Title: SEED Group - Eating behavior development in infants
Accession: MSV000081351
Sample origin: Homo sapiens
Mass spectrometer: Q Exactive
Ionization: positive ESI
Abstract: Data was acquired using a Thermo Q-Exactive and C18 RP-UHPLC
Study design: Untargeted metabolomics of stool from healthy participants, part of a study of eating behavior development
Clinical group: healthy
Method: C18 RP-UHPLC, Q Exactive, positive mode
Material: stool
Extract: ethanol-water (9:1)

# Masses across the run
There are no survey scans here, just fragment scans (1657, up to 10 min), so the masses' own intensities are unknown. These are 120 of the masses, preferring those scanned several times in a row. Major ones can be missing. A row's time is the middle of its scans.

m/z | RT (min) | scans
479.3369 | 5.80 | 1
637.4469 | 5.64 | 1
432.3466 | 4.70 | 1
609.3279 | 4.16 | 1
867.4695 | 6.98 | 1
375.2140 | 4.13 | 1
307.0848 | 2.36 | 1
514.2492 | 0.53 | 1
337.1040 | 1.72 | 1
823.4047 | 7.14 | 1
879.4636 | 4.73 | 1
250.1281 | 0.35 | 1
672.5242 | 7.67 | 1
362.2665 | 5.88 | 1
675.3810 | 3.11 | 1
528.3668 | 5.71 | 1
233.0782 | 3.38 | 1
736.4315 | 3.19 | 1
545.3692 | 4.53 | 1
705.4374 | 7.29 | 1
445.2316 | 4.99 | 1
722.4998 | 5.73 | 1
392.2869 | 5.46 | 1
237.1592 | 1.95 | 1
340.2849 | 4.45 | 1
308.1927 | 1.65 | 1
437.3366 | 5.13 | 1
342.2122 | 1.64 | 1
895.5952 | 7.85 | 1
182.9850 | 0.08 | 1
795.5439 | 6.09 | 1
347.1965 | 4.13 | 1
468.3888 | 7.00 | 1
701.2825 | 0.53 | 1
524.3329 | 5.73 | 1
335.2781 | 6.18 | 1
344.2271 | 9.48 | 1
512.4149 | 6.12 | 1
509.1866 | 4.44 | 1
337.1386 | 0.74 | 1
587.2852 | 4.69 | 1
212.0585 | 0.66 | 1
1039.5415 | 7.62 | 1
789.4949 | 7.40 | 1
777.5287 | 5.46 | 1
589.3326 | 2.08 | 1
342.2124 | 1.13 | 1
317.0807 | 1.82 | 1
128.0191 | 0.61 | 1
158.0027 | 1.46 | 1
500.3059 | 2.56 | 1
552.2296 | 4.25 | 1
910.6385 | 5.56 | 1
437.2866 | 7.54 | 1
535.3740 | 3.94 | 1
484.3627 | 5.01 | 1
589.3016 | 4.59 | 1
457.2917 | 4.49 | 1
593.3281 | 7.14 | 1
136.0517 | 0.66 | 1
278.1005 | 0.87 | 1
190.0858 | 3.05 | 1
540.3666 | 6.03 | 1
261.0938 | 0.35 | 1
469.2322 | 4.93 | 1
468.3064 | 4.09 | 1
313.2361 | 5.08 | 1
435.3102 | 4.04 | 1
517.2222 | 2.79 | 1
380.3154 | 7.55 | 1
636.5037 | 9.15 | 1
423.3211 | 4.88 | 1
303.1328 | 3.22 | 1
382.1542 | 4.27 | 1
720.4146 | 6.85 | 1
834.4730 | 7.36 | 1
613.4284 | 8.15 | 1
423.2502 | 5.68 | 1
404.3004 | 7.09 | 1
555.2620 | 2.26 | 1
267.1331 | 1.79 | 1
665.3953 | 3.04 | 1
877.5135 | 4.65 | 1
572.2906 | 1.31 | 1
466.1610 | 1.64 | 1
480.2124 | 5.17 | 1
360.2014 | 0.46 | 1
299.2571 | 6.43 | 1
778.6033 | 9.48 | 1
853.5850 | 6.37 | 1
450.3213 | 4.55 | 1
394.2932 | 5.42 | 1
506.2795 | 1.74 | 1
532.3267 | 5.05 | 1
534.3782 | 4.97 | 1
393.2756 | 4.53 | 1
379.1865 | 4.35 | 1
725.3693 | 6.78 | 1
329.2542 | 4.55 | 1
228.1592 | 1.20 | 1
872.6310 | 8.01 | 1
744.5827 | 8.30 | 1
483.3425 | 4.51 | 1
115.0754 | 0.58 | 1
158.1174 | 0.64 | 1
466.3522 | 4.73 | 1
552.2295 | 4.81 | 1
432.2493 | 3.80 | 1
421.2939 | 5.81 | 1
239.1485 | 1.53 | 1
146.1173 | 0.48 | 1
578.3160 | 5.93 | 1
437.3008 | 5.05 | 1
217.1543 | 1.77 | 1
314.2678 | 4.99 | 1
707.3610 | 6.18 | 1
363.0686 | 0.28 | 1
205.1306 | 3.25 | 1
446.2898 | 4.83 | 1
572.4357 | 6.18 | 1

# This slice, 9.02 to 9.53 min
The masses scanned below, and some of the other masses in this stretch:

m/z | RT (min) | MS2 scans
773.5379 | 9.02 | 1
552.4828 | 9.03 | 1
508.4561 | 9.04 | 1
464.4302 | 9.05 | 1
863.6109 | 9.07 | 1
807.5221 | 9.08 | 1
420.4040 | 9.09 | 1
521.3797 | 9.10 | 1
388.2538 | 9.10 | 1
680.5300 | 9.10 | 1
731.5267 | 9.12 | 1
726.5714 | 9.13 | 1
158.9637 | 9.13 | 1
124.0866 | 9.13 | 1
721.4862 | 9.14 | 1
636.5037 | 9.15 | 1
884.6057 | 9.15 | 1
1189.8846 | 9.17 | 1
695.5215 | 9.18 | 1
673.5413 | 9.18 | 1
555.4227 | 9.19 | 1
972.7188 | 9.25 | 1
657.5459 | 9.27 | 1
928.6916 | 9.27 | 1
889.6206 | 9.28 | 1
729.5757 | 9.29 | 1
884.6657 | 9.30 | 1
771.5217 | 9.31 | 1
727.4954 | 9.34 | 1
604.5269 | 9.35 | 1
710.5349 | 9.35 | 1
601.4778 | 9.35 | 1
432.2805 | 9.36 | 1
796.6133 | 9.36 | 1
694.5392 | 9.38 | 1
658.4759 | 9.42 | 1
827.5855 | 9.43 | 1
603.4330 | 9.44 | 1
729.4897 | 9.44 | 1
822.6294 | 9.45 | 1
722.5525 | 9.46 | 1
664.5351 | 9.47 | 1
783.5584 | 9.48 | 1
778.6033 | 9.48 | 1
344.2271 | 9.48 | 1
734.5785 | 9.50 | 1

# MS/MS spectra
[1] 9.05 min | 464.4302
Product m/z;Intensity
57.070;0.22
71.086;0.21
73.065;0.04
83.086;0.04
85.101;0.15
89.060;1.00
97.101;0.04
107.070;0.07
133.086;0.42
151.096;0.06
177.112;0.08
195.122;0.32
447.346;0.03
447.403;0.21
Tentatively 2-[2-[2-(2-octadecoxyethoxy)ethoxy]ethoxy]ethanol, CCCCCCCCCCCCCCCCCCOCCOCCOCCOCCO or a related isomer (C26H54O5, [M+NH4]+). Estimated probability 0.68. Likely class: Organooxygen compounds.
Peak formulas, by exact mass: 57.070 C4H9+; 71.086 C5H11+; 73.065 C4H9O+; 85.101 C6H13+; 97.101 C7H13+; 107.070 C4H11O3+; 151.096 C6H15O4+; 195.122 C8H19O5+; 447.403 C26H55O5+ loss of NH3

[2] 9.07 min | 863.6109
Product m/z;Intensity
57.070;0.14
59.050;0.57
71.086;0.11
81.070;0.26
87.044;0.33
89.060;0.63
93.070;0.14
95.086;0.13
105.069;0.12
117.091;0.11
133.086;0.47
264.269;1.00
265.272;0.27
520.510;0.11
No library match. Formula: undetermined. Small ions: 133.086 C6H13O3+, 117.091 C6H13O2+, 105.069 C8H9+, 95.086 C7H11+, 93.070 C7H9+, 89.060 C4H9O2+, 87.044 C4H7O2+, 81.070 C6H9+, 71.086 C5H11+, 59.050 C3H7O+, 57.070 C4H9+.

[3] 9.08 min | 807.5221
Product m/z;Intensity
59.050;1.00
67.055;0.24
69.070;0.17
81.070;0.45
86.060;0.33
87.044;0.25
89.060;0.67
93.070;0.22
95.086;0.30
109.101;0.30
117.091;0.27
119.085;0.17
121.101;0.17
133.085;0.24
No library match. Formula: undetermined. Small ions: 119.085 C9H11+, 109.101 C8H13+, 95.086 C7H11+, 93.070 C7H9+, 89.060 C4H9O2+, 87.044 C4H7O2+, 86.060 C4H8NO+, 81.070 C6H9+, 69.070 C5H9+, 67.055 C5H7+, 59.050 C3H7O+.

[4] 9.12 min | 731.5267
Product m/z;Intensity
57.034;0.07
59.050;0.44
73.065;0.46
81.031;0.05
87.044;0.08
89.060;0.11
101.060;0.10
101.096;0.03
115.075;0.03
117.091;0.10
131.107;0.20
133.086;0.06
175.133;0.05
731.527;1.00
Ion C38H76NaO11+, likely [M+Na]+ of C38H76O11; structure open. This ion alone may not settle the call. Estimated probability 0.72.
Peak formulas, by exact mass: 57.034 C3H5O+; 59.050 C3H7O+; 73.065 C4H9O+; 81.031 C3H6NaO+; 87.044 C4H7O2+; 101.060 C5H9O2+; 101.096 C6H13O+; 115.075 C6H11O2+; 117.091 C6H13O2+; 131.107 C7H15O2+; 175.133 C9H19O3+; 731.527 C38H76NaO11+ precursor

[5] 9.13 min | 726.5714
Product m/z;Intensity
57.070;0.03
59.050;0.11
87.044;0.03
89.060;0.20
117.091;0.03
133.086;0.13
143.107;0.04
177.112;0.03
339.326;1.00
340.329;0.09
Appears at about the same time as scan 4, and together they fit one molecule, C38H76O11, as [M+Na]+ there and [M+NH4]+ here. That would make the ion C38H80NO11+.
Structure candidates for C38H76O11 [M+NH4]+, most likely first: CCCCCCCCC=CCCCCCCCCOCCOCCOCCOCCOCCOCCOCCOCCOCCOCCO 0.23; CCCCCCCCCCCCCCCCCCCC(=O)OCCOCCOCCOCCOCCOCCOCCOCCOCCO (in silico) 0.11; none of these 0.66
Peak formulas, by exact mass: 59.050 C3H7O+; 339.326 C22H43O2+

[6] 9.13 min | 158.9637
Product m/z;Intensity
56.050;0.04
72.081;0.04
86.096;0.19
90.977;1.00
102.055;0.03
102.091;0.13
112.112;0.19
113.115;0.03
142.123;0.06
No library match. Formula: undetermined.

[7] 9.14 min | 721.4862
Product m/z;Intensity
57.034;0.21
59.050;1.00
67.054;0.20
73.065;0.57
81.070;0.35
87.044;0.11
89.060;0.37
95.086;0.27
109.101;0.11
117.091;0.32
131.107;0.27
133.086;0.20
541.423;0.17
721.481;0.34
Ion C39H70NaO10+, likely [M+Na]+ of C39H70O10; structure open. Estimated probability 0.85.
Peak formulas, by exact mass: 57.034 C3H5O+; 59.050 C3H7O+; 67.054 C5H7+; 73.065 C4H9O+; 81.070 C6H9+; 87.044 C4H7O2+; 95.086 C7H11+; 109.101 C8H13+; 117.091 C6H13O2+; 131.107 C7H15O2+; 541.423 C33H58NaO4+ loss of C6H12O6; 721.481 C39H70NaO10+ precursor

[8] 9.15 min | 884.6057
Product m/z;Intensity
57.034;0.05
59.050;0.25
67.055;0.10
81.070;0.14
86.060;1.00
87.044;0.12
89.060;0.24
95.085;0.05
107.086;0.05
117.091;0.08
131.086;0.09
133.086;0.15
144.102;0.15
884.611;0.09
A weak lead: Hex2Cer 34:1;O2, C46H87NO13, [M+Na]+. This ion alone may not settle the call. Estimated probability 0.63.
Peak formulas, by exact mass: 57.034 C3H5O+; 59.050 C3H7O+; 67.055 C5H7+; 81.070 C6H9+; 86.060 C4H8NO+; 87.044 C4H7O2+; 95.085 C7H11+; 107.086 C8H11+; 117.091 C6H13O2+; 131.086 C10H11+; 144.102 C7H14NO2+; 884.611 C46H87NNaO13+ precursor

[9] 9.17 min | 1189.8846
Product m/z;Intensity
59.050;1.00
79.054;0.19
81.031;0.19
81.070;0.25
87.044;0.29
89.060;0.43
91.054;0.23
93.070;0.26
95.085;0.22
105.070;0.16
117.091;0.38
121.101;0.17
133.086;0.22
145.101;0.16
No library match. Formula: undetermined. Small ions: 145.101 C11H13+, 105.070 C8H9+, 95.085 C7H11+, 93.070 C7H9+, 91.054 C7H7+, 89.060 C4H9O2+, 87.044 C4H7O2+, 81.070 C6H9+, 79.054 C6H7+, 59.050 C3H7O+.

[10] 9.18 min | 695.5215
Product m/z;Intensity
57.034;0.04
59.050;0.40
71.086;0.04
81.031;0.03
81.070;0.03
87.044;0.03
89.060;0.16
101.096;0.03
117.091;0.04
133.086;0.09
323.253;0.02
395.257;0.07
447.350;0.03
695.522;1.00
Ion C42H72NaO6+, likely [M+Na]+ of C42H72O6; structure open. This scan alone may not settle the call. Estimated probability 0.75.
Peak formulas, by exact mass: 57.034 C3H5O+; 59.050 C3H7O+; 71.086 C5H11+; 81.031 C3H6NaO+; 81.070 C6H9+; 87.044 C4H7O2+; 101.096 C6H13O+; 117.091 C6H13O2+; 395.257 C24H36NaO3+; 695.522 C42H72NaO6+ precursor

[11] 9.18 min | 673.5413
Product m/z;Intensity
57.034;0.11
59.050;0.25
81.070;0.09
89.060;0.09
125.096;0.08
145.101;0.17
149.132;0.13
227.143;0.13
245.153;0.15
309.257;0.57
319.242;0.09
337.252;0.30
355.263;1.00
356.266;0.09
Elutes with scan 10, and together they fit one molecule, C42H72O6, as [M+Na]+ there and [M+H]+ here. So this ion is probably C42H73O6+.
Structure candidates for C42H72O6 [M+H]+, most likely first: CCCCCCC(O)CCCCCCCCCCC(=O)OC1CCC2(C)C(CCC3C2CC(=O)C2(C)C(C(C)CCC(=O)O)CCC32)C1 (in silico) 0.09; CCCCCCCCC=CCCCCCCCC(=O)OC1CCC2(C)C(C1)CC(O)C1C2CC(O)C2(C)C(C(C)CCC(=O)O)CCC12 0.03; none of these 0.88
Peak formulas, by exact mass: 57.034 C3H5O+; 59.050 C3H7O+; 81.070 C6H9+; 125.096 C8H13O+; 145.101 C11H13+; 149.132 C11H17+; 227.143 C16H19O+; 245.153 C16H21O2+; 309.257 C23H33+; 319.242 C24H31+; 337.252 C24H33O+; 355.263 C24H35O2+

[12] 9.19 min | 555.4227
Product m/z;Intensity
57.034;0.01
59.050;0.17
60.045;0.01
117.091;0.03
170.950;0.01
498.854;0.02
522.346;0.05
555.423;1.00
Ion C30H60NaO7+, likely [M+Na]+ of C30H60O7; structure open. This ion alone may not settle the call. Estimated probability 0.75.
Peak formulas, by exact mass: 57.034 C3H5O+; 59.050 C3H7O+; 117.091 C6H13O2+; 555.423 C30H60NaO7+ precursor

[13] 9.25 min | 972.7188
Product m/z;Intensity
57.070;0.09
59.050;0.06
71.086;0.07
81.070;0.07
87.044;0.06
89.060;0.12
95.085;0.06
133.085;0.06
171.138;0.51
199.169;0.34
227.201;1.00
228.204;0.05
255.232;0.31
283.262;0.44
Ion C50H102NO16+, likely [M+NH4]+ of C50H98O16; structure open. Estimated probability 0.86. Likely class: Glycerolipids. This scan alone may not settle the call.
Peak formulas, by exact mass: 57.070 C4H9+; 59.050 C3H7O+; 71.086 C5H11+; 81.070 C6H9+; 87.044 C4H7O2+; 89.060 C4H9O2+; 95.085 C7H11+; 133.085 C6H13O3+; 171.138 C10H19O2+; 199.169 C12H23O2+; 227.201 C14H27O2+; 255.232 C16H31O2+; 283.262 C18H35O2+

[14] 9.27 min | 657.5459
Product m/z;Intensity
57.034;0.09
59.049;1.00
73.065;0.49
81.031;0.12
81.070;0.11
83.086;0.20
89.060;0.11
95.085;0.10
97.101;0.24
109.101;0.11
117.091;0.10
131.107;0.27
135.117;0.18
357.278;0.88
Ion formula probably C42H73O5+. This ion alone may not settle the call. Estimated probability 0.58.
Peak formulas, by exact mass: 57.034 C3H5O+; 59.049 C3H7O+; 73.065 C4H9O+; 81.070 C6H9+; 83.086 C6H11+; 95.085 C7H11+; 97.101 C7H13+; 109.101 C8H13+; 117.091 C6H13O2+; 131.107 C7H15O2+; 135.117 C10H15+; 357.278 C24H37O2+

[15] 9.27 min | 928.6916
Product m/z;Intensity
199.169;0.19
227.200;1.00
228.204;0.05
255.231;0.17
Tentatively CCCCCCCCCCCC(=O)OCCOCCOCCOCCOCCOCCOCCOCCOCCOCCOCCOCCOC(=O)CCCCCCCCCCC or a related isomer (C48H94O15, [M+NH4]+). Estimated probability 0.54. Likely class: Glycerolipids.
Peak formulas, by exact mass: 199.169 C12H23O2+; 227.200 C14H27O2+; 255.231 C16H31O2+

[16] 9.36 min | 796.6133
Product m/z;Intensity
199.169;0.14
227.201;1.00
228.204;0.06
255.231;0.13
Tentatively CCCCCCCCCCCC(=O)OCCOCCOCCOCCOCCOCCOCCOCCOCCOC(=O)CCCCCCCCCCC or a related isomer (C42H82O12, [M+NH4]+). Estimated probability 0.59.
Peak formulas, by exact mass: 199.169 C12H23O2+; 227.201 C14H27O2+; 255.231 C16H31O2+

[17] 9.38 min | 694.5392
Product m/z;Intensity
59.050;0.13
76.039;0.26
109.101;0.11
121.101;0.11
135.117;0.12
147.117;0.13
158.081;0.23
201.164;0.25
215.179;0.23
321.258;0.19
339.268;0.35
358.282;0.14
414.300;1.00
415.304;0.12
Tentatively CCCCCC=CCC=CCCCCCCCC(=O)OC1CCC2(C)C(CCC3C2CC(O)C2(C)C(C(C)CCC(=O)NCC(=O)O)CCC32)C1 or a related isomer (C44H73NO6, [M+H-H2O]+). Estimated probability 0.55.
Peak formulas, by exact mass: 59.050 C3H7O+; 76.039 C2H6NO2+; 109.101 C8H13+; 135.117 C10H15+; 147.117 C11H15+; 158.081 C7H12NO3+; 201.164 C15H21+; 215.179 C16H23+; 321.258 C24H33+; 339.268 C24H35O+; 414.300 C26H40NO3+

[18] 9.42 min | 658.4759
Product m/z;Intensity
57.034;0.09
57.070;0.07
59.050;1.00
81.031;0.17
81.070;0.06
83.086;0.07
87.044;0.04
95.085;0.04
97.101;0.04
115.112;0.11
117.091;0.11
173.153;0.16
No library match. Formula: undetermined. Small ions: 117.091 C6H13O2+, 115.112 C7H15O+, 83.086 C6H11+, 81.070 C6H9+, 59.050 C3H7O+, 57.070 C4H9+, 57.034 C3H5O+.

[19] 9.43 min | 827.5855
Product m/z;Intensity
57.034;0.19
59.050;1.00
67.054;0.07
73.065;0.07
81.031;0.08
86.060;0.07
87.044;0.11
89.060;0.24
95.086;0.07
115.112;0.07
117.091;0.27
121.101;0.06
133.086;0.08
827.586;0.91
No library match. Formula: undetermined. Small ions: 115.112 C7H15O+, 95.086 C7H11+, 89.060 C4H9O2+, 87.044 C4H7O2+, 86.060 C4H8NO+, 73.065 C4H9O+, 67.054 C5H7+, 59.050 C3H7O+, 57.034 C3H5O+.

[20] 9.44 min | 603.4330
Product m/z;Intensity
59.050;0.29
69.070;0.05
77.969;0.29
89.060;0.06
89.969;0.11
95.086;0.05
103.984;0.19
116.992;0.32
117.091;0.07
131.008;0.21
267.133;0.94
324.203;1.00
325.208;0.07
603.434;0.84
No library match. Formula: undetermined. Small ions: 117.091 C6H13O2+, 95.086 C7H11+, 89.060 C4H9O2+, 69.070 C5H9+, 59.050 C3H7O+.

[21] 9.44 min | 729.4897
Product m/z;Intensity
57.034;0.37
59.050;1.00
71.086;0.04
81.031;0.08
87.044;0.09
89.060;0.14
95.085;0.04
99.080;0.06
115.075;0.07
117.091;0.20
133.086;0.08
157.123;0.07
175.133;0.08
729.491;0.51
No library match. Tentative formulas, best first: C41H70NaO9+, score 0.52; C38H69N2O11+, score 0.09. The first would be C41H70O9 as [M+Na]+. Assuming C41H70NaO9+: fragments: 175.133 C9H19O3+, 157.123 C9H17O2+, 117.091 C6H13O2+, 115.075 C6H11O2+, 99.080 C6H11O+, 95.085 C7H11+, 87.044 C4H7O2+, 81.031 C3H6NaO+, 59.050 C3H7O+, 57.034 C3H5O+.

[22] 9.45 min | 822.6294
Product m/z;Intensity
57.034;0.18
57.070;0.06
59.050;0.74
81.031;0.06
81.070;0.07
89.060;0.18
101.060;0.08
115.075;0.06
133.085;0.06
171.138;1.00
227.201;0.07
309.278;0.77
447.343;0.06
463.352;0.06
Ion formula probably C44H88NO12+. Estimated probability 0.66.
Peak formulas, by exact mass: 57.034 C3H5O+; 57.070 C4H9+; 59.050 C3H7O+; 81.070 C6H9+; 101.060 C5H9O2+; 115.075 C6H11O2+; 171.138 C10H19O2+; 227.201 C14H27O2+; 309.278 C20H37O2+

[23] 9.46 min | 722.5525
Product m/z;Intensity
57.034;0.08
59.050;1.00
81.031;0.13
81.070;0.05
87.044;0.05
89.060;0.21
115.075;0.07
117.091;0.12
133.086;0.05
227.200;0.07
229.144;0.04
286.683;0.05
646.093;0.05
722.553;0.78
Likely the lipid HexCer 34:1;O2 (C40H77NO8, [M+Na]+). This ion alone may not settle the call. Estimated probability 0.83.
Peak formulas, by exact mass: 57.034 C3H5O+; 59.050 C3H7O+; 81.031 C3H6NaO+; 81.070 C6H9+; 87.044 C4H7O2+; 115.075 C6H11O2+; 117.091 C6H13O2+; 227.200 C14H27O2+; 229.144 C12H21O4+; 722.553 C40H77NNaO8+ precursor

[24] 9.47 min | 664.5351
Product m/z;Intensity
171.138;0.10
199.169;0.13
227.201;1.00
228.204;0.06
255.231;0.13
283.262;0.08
Tentatively CCCCCCCCCCCCCCCC(=O)OCCOCCOCCOCCOCCOCCOC(=O)CCCCCCC or a related isomer (C36H70O9, [M+NH4]+). Estimated probability 0.52. Likely class: Fatty Acyls.
Structure candidates for C36H70O9 [M+NH4]+, most likely first: CCCCCCCCCCCCCCCC(=O)OCCOCCOCCOCCOCCOCCOC(=O)CCCCCCC 0.29; CCCCCCCCCCCC(=O)OCCOCCOCCOCCOCCOCCOC(=O)CCCCCCCCCCC 0.28; CCCCCCCCCCCCCC(=O)OCCOCCOCCOCCOCCOCCOC(=O)CCCCCCCCC (in silico) 0.04; none of these 0.39
Peak formulas, by exact mass: 171.138 C10H19O2+; 199.169 C12H23O2+; 227.201 C14H27O2+; 255.231 C16H31O2+; 283.262 C18H35O2+

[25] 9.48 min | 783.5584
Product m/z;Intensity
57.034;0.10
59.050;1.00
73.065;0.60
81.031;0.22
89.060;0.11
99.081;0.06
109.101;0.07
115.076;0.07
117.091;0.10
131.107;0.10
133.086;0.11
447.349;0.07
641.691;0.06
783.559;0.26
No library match. Formula: undetermined. Small ions: 131.107 C7H15O2+, 117.091 C6H13O2+, 115.076 C6H11O2+, 109.101 C8H13+, 99.081 C6H11O+, 89.060 C4H9O2+, 73.065 C4H9O+, 59.050 C3H7O+, 57.034 C3H5O+.

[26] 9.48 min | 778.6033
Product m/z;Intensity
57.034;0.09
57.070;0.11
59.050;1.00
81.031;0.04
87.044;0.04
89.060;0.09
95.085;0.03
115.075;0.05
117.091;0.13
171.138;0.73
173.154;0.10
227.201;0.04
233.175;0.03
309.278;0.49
Ion formula probably C42H84NO11+. This ion alone may not settle the call. Estimated probability 0.66.
Peak formulas, by exact mass: 57.034 C3H5O+; 57.070 C4H9+; 59.050 C3H7O+; 115.075 C6H11O2+; 117.091 C6H13O2+; 171.138 C10H19O2+; 173.154 C10H21O2+; 227.201 C14H27O2+; 309.278 C20H37O2+

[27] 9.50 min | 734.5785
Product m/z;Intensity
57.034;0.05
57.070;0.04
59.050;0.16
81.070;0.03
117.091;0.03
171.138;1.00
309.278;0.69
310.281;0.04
Ion C40H80NO10+, likely [M+NH4]+ of C40H76O10; structure open. Estimated probability 0.78.
Structure candidates for C40H76O10 [M+NH4]+, most likely first: CCCCCCCCC=CCCCCCCCC(=O)OCCOCCOCCOCCOCCOCCOCCOC(=O)CCCCCCC (in silico) 0.19; none of these 0.81
Peak formulas, by exact mass: 57.034 C3H5O+; 57.070 C4H9+; 59.050 C3H7O+; 171.138 C10H19O2+; 309.278 C20H37O2+

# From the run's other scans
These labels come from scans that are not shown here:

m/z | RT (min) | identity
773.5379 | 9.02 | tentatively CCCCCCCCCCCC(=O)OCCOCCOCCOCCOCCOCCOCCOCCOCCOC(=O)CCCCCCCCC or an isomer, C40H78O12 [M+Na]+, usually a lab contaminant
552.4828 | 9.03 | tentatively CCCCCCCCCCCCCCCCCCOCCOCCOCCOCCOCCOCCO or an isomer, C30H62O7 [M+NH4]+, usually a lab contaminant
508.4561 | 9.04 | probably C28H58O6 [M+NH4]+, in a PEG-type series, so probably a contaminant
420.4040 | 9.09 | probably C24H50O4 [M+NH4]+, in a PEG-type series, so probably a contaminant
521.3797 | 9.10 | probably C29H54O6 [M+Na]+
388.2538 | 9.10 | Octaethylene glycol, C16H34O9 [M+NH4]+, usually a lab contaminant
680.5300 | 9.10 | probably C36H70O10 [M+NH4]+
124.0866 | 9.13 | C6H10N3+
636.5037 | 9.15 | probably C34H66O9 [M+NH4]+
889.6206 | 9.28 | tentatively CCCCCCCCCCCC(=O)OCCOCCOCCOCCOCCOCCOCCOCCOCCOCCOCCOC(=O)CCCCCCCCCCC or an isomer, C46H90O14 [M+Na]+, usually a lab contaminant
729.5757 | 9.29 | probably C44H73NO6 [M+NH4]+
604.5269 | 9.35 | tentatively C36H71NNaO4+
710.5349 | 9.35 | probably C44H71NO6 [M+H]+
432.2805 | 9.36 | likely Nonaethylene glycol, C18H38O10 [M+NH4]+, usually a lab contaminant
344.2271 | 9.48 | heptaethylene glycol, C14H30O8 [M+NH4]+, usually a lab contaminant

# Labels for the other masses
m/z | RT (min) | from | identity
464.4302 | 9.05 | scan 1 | tentatively 2-[2-[2-(2-octadecoxyethoxy)ethoxy]ethoxy]ethanol or an isomer, C26H54O5 [M+NH4]+, usually a lab contaminant
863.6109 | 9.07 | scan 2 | not assigned
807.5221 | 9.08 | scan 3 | not assigned
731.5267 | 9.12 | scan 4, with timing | probably [M+Na]+ of the molecule that gives 726.5714 (C38H76O11)
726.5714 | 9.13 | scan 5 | probably C38H76O11 [M+NH4]+
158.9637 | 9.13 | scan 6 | not assigned
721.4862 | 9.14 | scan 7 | probably C39H70O10 [M+Na]+
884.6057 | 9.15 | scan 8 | tentatively Hex2Cer 34:1;O2, C46H87NO13 [M+Na]+
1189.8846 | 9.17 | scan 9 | not assigned
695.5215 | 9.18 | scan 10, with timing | probably [M+Na]+ of the molecule that gives 673.5413 (C42H72O6)
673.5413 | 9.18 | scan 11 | probably C42H72O6 [M+H]+
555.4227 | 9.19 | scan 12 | probably C30H60O7 [M+Na]+
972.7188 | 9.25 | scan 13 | probably C50H98O16 [M+NH4]+
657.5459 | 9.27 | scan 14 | tentatively C42H73O5+
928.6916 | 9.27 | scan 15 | tentatively CCCCCCCCCCCC(=O)OCCOCCOCCOCCOCCOCCOCCOCCOCCOCCOCCOCCOC(=O)CCCCCCCCCCC or an isomer, C48H94O15 [M+NH4]+, usually a lab contaminant
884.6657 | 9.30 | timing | probably [M+NH4]+ of the molecule that gives 889.6206 (C46H90O14), usually a lab contaminant
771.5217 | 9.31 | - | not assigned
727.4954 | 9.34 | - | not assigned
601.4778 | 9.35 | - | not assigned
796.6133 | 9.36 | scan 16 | tentatively CCCCCCCCCCCC(=O)OCCOCCOCCOCCOCCOCCOCCOCCOCCOC(=O)CCCCCCCCCCC or an isomer, C42H82O12 [M+NH4]+, usually a lab contaminant
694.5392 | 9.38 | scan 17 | tentatively CCCCCC=CCC=CCCCCCCCC(=O)OC1CCC2(C)C(CCC3C2CC(O)C2(C)C(C(C)CCC(=O)NCC(=O)O)CCC32)C1 or an isomer, C44H73NO6 [M+H-H2O]+
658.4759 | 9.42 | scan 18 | not assigned
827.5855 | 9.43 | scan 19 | not assigned
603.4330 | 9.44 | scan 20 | not assigned
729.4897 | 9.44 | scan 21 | not assigned
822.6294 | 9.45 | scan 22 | tentatively C44H88NO12+
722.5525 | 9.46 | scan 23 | likely HexCer 34:1;O2, C40H77NO8 [M+Na]+
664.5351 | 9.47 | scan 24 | tentatively CCCCCCCCCCCCCCCC(=O)OCCOCCOCCOCCOCCOCCOC(=O)CCCCCCC or an isomer, C36H70O9 [M+NH4]+, usually a lab contaminant
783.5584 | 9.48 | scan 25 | not assigned
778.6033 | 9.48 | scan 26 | tentatively C42H84NO11+
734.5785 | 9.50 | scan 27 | probably C40H76O10 [M+NH4]+

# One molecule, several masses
- At 9.13 min, 2 masses probably come from one molecule, C38H76O11: 726.5714 [M+NH4]+ and 731.5267 [M+Na]+.
- At 9.18 min, 2 masses probably come from one molecule, C42H72O6: 673.5413 [M+H]+ and 695.5215 [M+Na]+.
- At 9.28 min, 2 masses probably come from one molecule, tentatively CCCCCCCCCCCC(=O)OCCOCCOCCOCCOCCOCCOCCOCCOCCOCCOCCOC(=O)CCCCCCCCCCC or an isomer (C46H90O14), usually a lab contaminant: 889.6206 [M+Na]+ and 884.6657 [M+NH4]+.